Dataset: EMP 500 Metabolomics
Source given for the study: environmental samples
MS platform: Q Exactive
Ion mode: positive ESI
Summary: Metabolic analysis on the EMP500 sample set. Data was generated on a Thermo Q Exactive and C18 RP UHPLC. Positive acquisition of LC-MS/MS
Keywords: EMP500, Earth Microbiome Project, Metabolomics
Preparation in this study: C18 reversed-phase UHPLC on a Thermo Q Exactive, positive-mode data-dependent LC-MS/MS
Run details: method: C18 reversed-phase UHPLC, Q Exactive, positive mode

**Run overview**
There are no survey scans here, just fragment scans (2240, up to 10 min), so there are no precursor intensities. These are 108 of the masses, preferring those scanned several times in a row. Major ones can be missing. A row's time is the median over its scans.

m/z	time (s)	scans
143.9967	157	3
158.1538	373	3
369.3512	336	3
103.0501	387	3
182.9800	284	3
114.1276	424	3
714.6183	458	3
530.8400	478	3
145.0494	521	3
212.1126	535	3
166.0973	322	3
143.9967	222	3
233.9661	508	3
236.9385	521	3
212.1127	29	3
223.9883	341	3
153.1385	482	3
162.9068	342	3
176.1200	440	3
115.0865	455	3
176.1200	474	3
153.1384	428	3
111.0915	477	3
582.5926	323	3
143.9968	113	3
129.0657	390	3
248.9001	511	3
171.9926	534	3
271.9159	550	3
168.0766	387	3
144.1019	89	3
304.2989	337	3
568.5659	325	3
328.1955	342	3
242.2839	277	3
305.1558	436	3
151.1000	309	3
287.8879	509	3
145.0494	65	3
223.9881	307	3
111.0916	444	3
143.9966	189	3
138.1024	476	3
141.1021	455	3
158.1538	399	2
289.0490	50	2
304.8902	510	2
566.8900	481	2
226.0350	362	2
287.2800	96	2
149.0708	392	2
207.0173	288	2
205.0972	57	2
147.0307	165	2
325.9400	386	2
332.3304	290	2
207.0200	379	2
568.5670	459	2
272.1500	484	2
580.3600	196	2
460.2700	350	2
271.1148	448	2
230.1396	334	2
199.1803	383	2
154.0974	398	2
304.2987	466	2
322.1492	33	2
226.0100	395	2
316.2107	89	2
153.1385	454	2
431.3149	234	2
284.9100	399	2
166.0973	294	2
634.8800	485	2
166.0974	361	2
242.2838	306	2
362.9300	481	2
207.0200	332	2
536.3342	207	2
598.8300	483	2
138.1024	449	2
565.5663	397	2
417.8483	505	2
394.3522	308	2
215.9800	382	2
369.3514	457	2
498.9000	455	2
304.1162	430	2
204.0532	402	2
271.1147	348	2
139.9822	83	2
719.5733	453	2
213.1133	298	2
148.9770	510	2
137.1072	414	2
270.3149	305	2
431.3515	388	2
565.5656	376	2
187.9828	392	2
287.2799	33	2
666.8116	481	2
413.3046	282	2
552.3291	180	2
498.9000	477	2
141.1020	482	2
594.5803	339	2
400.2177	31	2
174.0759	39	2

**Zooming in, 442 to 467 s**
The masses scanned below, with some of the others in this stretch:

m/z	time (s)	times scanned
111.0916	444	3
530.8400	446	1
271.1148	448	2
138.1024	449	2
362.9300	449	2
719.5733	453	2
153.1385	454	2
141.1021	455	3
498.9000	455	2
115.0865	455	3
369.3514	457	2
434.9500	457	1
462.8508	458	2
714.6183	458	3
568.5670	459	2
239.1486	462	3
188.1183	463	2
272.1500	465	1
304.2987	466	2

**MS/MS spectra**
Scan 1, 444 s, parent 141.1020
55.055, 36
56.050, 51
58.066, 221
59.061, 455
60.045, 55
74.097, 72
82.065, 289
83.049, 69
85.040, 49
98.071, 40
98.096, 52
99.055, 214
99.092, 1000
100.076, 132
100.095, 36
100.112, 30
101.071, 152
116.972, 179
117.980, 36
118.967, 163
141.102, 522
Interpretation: Likely formula C7H12N2O ([M+H]+, ion C7H13N2O+). (p = 0.83).
Assigned peaks: 141.102 C7H13N2O+ (precursor) | 101.071 C4H9N2O+ (loss of C3H4) | 100.076 C5H10NO+ (loss of C2H3N) | 99.092 C5H11N2+ (loss of C2H2O) | 99.055 C4H7N2O+ (loss of C3H6) | 98.096 C6H12N+ (loss of HNCO) | 85.040 C3H5N2O+ (loss of C4H8) | 83.049 C5H7O+ (loss of C2H6N2) | 82.065 C5H8N+ (loss of C2H5NO) | 74.097 C4H12N+ (loss of C3HNO) | 60.045 C2H6NO+ (loss of C5H7N) | 59.061 C2H7N2+ (loss of C5H6O) | 58.066 C3H8N+ (loss of C4H5NO) | 56.050 C3H6N+ (loss of C4H7NO)

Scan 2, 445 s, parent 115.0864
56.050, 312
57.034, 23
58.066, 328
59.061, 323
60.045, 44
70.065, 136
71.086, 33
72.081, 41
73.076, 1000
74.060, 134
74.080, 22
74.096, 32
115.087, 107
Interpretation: Likely formula C5H10N2O ([M+H]+, ion C5H11N2O+). (p = 0.88).
Candidates for C5H10N2O [M+H]+, with the chance of each: N-(1-aminopropylidene)acetamide, CCC(N)=NC(C)=O 0.10 | N-ethanimidoyl-N-methylacetamide, CC(=N)N(C)C(C)=O 0.05 | not listed 0.85
Assigned peaks: 115.087 C5H11N2O+ (precursor) | 74.060 C3H8NO+ (loss of C2H3N) | 73.076 C3H9N2+ (loss of C2H2O) | 72.081 C4H10N+ (loss of HNCO) | 70.065 C4H8N+ (loss of CH3NO) | 60.045 C2H6NO+ (loss of C3H5N) | 59.061 C2H7N2+ (loss of C3H4O) | 58.066 C3H8N+ (loss of C2H3NO) | 56.050 C3H6N+ (loss of C2H5NO)

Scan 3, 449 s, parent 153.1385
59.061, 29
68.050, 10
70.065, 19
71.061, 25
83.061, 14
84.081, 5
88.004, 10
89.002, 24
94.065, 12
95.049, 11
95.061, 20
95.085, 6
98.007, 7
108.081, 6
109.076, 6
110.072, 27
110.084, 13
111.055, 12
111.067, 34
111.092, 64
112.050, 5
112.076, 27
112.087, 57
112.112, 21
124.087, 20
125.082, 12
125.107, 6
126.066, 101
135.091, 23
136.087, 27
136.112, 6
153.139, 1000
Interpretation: Best ion formula, uncertain: C9H17N2+.

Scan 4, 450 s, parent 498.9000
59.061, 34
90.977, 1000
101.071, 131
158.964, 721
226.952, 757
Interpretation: Likely salt cluster ion. (p = 0.96)

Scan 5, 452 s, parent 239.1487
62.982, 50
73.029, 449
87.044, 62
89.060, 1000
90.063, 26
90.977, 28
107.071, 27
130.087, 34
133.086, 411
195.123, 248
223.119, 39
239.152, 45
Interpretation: Likely pentaethylene glycol, OCCOCCOCCOCCOCCO (C10H22O6, [M+H]+). (p = 0.88).
Candidates for C10H22O6 [M+H]+, with the chance of each: pentaethylene glycol, OCCOCCOCCOCCOCCO 0.88 | not listed 0.12
Assigned peaks: 195.123 C8H19O5+ (loss of C2H4O) | 133.086 C6H13O3+ (loss of C4H10O3) | 89.060 C4H9O2+ (loss of C6H14O4) | 87.044 C4H7O2+ | 73.029 C3H5O2+

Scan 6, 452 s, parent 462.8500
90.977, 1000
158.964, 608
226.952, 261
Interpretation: Reads as salt cluster ion (C4H8O10Cl2Na6K+). (p = 0.87)

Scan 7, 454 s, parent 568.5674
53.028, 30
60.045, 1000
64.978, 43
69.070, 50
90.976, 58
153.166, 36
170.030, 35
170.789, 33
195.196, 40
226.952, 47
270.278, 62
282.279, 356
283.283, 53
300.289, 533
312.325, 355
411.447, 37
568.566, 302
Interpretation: Best ion formula, uncertain: C36H74NO3+. (p = 0.67).
Assigned peaks: 568.566 C36H74NO3+ (precursor) | 312.325 C20H42NO+ | 300.289 C18H38NO2+ | 282.279 C18H36NO+ | 270.278 C17H36NO+ | 69.070 C5H9+ | 60.045 C2H6NO+

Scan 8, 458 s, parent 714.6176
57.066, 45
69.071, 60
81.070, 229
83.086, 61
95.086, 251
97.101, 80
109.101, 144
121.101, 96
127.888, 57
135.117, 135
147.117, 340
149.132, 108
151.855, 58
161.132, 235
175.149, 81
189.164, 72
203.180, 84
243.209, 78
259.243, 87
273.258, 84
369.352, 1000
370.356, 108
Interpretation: Fragments are those of a cholesteryl ester. Mass fits CE 22:6, C49H76O2, as [M+NH4]+.
Assigned peaks: 369.352 C27H45+ | 273.258 C20H33+ | 259.243 C19H31+ | 243.209 C18H27+ | 203.180 C15H23+ | 189.164 C14H21+ | 175.149 C13H19+ | 161.132 C12H17+ | 149.132 C11H17+ | 147.117 C11H15+ | 135.117 C10H15+ | 121.101 C9H13+ | 109.101 C8H13+ | 97.101 C7H13+ | 95.086 C7H11+ | 83.086 C6H11+ | 81.070 C6H9+ | 69.071 C5H9+

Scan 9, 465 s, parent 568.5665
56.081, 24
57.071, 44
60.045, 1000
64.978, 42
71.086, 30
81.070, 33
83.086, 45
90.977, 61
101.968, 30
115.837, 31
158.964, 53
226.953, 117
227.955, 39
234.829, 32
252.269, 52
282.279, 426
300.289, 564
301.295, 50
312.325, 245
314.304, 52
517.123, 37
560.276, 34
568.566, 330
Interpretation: Best ion formula, uncertain: C36H74NO3+. (p = 0.67).
Assigned peaks: 568.566 C36H74NO3+ (precursor) | 314.304 C19H40NO2+ | 312.325 C20H42NO+ | 300.289 C18H38NO2+ | 282.279 C18H36NO+ | 252.269 C17H34N+ | 83.086 C6H11+ | 60.045 C2H6NO+ | 57.071 C4H9+

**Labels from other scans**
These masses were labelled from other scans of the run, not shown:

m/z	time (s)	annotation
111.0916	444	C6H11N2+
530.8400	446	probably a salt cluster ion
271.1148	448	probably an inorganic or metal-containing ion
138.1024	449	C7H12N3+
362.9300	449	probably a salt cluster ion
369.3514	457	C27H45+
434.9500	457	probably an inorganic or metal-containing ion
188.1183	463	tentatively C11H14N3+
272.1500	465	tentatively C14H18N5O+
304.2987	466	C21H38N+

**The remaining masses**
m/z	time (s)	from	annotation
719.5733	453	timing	probably [M+Na]+ of the molecule that gives 714.6183 (CE 22:6)
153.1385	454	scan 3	tentatively C9H17N2+
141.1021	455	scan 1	probably C7H12N2O [M+H]+
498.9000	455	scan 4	probably a salt cluster ion
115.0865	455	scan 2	probably C5H10N2O [M+H]+
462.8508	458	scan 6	probably a salt cluster ion
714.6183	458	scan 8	CE 22:6, C49H76O2 [M+NH4]+
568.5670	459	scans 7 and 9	tentatively C36H74NO3+
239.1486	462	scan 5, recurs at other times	likely pentaethylene glycol, C10H22O6 [M+H]+, usually a lab contaminant (perhaps background, or a peak's tail)

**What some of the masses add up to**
- At 458 s, 2 masses probably come from one molecule, CE 22:6 (C49H76O2): 714.6183 [M+NH4]+ and 719.5733 [M+Na]+.